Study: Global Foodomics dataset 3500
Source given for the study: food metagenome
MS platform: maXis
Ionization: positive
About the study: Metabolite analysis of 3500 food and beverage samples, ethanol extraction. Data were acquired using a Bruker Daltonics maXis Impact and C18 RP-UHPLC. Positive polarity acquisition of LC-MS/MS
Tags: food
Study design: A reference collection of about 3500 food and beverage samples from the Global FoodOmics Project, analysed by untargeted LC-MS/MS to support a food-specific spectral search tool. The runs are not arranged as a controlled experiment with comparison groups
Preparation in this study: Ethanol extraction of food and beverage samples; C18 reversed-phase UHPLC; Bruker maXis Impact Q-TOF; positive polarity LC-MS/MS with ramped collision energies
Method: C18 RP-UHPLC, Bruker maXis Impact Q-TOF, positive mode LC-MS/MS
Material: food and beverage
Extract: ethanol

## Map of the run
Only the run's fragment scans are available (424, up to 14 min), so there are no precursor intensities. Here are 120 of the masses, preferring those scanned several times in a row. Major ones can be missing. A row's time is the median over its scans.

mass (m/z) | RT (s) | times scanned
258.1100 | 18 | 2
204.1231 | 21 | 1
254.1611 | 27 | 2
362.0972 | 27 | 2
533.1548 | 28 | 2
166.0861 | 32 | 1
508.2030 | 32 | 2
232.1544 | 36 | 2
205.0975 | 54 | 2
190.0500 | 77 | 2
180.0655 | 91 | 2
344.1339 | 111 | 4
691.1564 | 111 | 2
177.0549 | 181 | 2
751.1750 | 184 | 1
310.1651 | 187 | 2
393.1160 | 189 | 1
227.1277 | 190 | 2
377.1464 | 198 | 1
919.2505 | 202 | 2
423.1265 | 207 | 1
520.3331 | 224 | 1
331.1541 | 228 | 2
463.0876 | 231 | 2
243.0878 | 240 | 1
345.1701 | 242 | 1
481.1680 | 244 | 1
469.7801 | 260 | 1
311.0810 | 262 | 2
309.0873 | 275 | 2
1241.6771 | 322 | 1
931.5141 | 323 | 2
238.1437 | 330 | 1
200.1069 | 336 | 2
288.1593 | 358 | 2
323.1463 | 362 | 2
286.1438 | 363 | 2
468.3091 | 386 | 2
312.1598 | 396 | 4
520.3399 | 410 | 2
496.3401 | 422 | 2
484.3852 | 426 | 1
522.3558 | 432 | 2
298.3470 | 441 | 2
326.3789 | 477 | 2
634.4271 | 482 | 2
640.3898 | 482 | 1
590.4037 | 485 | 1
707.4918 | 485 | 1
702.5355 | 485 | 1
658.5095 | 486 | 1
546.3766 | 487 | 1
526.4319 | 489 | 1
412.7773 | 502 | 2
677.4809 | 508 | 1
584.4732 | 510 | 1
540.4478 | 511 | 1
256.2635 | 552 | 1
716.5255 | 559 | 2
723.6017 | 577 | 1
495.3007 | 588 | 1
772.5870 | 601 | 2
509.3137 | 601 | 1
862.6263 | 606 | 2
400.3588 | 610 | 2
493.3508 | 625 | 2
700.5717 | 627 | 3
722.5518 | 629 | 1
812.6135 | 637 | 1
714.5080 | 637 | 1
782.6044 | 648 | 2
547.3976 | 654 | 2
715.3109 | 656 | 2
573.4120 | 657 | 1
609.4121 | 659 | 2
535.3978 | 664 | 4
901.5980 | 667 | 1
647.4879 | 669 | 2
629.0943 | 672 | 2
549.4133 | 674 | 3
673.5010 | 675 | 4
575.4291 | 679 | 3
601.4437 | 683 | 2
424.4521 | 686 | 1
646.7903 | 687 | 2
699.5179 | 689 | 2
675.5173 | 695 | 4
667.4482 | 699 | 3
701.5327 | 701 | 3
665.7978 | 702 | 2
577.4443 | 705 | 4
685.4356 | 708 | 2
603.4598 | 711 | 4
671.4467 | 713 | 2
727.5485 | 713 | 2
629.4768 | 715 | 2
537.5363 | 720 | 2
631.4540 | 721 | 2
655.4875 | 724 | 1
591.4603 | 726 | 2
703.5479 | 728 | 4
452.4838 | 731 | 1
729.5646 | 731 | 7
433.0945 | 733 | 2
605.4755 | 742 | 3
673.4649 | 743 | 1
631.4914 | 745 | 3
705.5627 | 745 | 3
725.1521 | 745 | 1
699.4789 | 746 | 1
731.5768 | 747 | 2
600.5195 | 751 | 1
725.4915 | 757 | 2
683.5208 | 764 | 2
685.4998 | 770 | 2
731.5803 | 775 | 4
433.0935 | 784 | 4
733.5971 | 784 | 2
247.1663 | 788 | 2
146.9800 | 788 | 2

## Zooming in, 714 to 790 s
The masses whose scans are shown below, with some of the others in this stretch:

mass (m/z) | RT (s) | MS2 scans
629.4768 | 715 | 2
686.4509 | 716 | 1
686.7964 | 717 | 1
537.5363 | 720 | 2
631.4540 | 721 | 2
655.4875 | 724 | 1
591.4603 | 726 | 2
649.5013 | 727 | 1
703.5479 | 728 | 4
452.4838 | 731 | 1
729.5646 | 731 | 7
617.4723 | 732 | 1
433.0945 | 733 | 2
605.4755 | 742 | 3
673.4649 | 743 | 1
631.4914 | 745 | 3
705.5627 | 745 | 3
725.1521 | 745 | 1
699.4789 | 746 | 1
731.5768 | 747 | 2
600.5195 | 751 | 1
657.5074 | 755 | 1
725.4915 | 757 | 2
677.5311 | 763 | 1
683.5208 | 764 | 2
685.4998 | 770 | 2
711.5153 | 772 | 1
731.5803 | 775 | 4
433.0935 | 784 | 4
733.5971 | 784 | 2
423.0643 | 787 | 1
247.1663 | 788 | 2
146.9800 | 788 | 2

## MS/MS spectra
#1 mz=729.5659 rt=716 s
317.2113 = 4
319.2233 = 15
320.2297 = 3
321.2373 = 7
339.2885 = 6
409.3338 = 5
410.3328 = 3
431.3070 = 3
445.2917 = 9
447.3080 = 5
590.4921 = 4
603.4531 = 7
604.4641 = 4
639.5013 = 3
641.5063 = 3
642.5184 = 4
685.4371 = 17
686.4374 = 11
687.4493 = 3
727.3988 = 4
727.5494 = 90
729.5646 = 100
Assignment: Ion formula probably C43H78NaO7+. This scan alone may not settle the call.

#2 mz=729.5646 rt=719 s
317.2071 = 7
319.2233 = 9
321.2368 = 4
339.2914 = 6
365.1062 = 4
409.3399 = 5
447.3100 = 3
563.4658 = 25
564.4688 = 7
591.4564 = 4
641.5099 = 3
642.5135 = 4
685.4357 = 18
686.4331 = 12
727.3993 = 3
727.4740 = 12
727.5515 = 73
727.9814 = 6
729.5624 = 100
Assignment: Ion formula probably C43H78NaO7+. This scan alone may not settle the call.

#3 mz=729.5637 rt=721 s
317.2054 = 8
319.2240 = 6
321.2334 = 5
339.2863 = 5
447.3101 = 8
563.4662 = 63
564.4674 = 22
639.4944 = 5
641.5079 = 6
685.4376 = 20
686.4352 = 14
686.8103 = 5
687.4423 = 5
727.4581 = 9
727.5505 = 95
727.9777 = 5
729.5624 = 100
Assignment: Ion formula probably C43H78NaO7+. This scan alone may not settle the call.

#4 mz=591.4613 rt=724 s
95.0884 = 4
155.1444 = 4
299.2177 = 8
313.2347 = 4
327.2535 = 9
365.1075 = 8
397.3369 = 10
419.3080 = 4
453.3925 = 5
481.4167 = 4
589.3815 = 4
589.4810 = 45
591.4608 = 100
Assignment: Ion formula probably C34H64NaO6+. This scan alone may not settle the call.

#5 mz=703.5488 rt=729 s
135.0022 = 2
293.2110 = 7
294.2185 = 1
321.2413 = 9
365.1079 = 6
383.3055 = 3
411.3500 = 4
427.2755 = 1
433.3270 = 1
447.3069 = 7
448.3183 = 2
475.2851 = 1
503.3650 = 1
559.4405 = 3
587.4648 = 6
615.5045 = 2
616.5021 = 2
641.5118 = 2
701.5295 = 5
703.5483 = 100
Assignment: Ion formula probably C41H76NaO7+.
Peak assignments:
- 703.5483 = precursor
- 587.4648 = C35H64NaO5+
- 447.3069 = C25H44NaO5+
- 433.3270 = C25H46NaO4+
- 321.2413 = C20H33O3+
- 294.2185 = C18H30O3+•
- 293.2110 = C18H29O3+

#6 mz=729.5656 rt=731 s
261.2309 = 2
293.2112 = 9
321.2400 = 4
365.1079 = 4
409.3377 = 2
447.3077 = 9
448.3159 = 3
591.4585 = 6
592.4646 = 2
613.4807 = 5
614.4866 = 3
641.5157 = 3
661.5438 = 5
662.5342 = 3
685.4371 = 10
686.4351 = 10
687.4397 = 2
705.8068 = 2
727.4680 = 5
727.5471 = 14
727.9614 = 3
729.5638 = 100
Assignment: Ion formula probably C43H78NaO7+. This scan alone may not settle the call.

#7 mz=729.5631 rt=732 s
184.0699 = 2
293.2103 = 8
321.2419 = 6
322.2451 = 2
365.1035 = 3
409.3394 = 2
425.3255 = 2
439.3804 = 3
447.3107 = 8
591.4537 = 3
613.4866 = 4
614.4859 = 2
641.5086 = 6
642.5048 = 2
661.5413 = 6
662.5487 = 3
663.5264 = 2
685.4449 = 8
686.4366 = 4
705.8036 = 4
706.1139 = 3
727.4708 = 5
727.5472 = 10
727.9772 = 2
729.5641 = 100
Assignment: Ion formula probably C43H78NaO7+. This scan alone may not settle the call.

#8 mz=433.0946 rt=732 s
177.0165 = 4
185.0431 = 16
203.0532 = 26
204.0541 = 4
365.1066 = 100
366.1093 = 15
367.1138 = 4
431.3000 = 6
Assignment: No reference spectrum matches. Formula candidates: C20H18N4NaO4S+ 0.08.

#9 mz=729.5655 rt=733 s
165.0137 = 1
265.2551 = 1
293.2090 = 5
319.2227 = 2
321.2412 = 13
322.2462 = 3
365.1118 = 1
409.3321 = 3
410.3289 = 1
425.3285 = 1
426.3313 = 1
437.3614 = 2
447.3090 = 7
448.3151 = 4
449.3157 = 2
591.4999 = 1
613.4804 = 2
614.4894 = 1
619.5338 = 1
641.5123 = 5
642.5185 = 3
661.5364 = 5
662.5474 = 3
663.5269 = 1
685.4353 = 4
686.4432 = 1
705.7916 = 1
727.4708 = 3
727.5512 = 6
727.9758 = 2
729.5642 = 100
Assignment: Ion formula probably C43H78NaO7+.
Peak assignments:
- 729.5642 = precursor
- 613.4804 = C37H66NaO5+
- 591.4999 = C37H67O5+
- 409.3321 = C25H45O4+
- 321.2412 = C20H33O3+
- 319.2227 = C18H32NaO3+
- 293.2090 = C16H30NaO3+

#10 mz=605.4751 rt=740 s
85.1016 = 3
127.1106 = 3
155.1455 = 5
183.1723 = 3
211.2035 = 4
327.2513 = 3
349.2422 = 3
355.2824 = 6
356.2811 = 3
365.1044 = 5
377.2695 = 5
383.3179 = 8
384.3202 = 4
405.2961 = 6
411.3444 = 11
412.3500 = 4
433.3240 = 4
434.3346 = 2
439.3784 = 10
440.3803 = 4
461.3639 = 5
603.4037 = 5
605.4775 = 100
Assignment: Ion formula C35H66NaO6+; adduct and structure open. This scan alone may not settle the call.

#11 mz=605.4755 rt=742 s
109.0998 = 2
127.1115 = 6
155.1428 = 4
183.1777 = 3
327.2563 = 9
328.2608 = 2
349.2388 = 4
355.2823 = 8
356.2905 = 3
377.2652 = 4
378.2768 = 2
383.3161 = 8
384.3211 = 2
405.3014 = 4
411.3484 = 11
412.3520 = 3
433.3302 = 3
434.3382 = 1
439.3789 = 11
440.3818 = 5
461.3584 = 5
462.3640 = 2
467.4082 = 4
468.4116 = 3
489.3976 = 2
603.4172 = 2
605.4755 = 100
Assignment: Ion formula C35H66NaO6+; adduct and structure open. Confidence 0.97. Likely class: Glycerolipids.
Peak assignments:
- 605.4755 = precursor
- 461.3584 = C27H50NaO4+
- 439.3789 = C27H51O4+
- 433.3302 = C25H46NaO4+
- 383.3161 = C23H43O4+
- 377.2652 = C21H38NaO4+
- 155.1428 = C10H19O+
- 127.1115 = C8H15O+

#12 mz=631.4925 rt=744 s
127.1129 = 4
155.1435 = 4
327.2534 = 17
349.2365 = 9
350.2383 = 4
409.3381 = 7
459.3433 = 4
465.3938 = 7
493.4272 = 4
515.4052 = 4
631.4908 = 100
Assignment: Likely formula C37H68O6 ([M+Na]+, ion C37H68NaO6+). Confidence 0.95. Likely class: Glycerolipids.
Peak assignments:
- 631.4908 = precursor
- 515.4052 = C31H56NaO4+
- 465.3938 = C29H53O4+
- 459.3433 = C27H48NaO4+
- 349.2365 = C21H33O4+
- 327.2534 = C19H35O4+
- 155.1435 = C10H19O+

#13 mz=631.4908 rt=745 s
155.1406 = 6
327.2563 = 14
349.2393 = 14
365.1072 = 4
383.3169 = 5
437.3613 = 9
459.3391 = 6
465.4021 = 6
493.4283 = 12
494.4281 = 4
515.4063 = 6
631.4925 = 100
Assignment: Ion formula C37H68NaO6+; adduct and structure open. This scan alone may not settle the call.

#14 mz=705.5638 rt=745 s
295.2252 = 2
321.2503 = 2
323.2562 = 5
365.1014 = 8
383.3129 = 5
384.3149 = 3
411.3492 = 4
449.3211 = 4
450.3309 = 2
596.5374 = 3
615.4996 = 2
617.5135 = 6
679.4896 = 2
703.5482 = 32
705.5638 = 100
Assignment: Ion formula probably C41H78NaO7+. This scan alone may not settle the call.

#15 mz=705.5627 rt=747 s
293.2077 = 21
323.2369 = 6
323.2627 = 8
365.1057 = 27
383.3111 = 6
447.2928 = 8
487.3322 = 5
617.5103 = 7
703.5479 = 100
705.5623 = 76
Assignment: Ion formula probably C41H78NaO7+. This scan alone may not settle the call.

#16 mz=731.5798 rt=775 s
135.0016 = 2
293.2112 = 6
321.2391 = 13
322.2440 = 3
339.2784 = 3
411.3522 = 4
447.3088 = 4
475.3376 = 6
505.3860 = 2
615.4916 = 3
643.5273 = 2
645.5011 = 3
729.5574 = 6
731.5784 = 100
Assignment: Ion formula probably C43H80NaO7+.
Peak assignments:
- 731.5784 = precursor
- 475.3376 = C27H48NaO5+
- 447.3088 = C25H44NaO5+
- 321.2391 = C18H34NaO3+
- 293.2112 = C18H29O3+

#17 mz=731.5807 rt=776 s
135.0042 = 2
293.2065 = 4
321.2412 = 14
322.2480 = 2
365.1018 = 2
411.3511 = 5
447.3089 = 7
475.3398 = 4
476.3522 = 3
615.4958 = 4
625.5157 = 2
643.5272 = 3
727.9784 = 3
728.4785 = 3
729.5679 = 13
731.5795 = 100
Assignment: Ion formula probably C43H80NaO7+.
Peak assignments:
- 731.5795 = precursor
- 615.4958 = C37H68NaO5+
- 475.3398 = C27H48NaO5+
- 447.3089 = C25H44NaO5+
- 321.2412 = C20H33O3+
- 135.0042 = C5H4NaO3+

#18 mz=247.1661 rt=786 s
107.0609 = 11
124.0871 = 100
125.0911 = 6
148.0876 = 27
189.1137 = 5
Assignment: Ion formula probably C12H19N6+. Confidence 0.74.
Peak assignments:
- 189.1137 = C10H13N4+ loss of C2H6N2
- 148.0876 = C8H10N3+ loss of C4H9N3
- 124.0871 = C6H10N3+
- 107.0609 = C6H7N2+

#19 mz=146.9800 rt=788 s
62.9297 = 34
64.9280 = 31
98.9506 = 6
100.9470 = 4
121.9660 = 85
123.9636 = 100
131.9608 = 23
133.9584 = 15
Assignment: Reads as inorganic or metal-containing ion. Confidence 0.80.

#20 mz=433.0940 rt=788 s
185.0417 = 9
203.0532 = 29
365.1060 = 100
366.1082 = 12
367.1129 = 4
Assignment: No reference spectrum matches. Formula candidates: C21H21O8S+ 0.14; C19H22NaO8S+ 0.09.

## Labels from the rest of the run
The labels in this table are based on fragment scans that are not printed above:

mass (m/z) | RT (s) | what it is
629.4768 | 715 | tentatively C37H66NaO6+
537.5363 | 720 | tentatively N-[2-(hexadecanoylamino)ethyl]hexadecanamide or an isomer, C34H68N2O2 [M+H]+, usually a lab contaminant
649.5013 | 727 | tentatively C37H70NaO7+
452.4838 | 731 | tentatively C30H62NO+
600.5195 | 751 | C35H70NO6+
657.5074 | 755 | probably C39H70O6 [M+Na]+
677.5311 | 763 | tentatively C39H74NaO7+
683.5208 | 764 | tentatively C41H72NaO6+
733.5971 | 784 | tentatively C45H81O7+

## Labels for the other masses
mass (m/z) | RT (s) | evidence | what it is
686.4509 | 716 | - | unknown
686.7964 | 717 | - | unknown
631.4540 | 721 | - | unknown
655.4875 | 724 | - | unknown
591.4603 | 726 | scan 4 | tentatively C34H64NaO6+
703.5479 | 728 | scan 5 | tentatively C41H76NaO7+
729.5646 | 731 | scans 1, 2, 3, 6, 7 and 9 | tentatively C43H78NaO7+
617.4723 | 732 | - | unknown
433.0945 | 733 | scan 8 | unknown
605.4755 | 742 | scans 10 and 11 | probably C35H66NaO6+
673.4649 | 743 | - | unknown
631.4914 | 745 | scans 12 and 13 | probably C37H68O6 [M+Na]+
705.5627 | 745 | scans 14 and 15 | tentatively C41H78NaO7+
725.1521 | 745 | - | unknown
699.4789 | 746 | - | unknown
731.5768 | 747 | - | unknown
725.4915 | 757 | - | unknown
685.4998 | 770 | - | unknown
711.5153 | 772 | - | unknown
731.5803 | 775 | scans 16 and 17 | tentatively C43H80NaO7+
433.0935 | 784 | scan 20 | unknown
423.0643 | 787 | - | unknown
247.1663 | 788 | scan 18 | tentatively C12H19N6+
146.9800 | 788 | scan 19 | probably an inorganic or metal-containing ion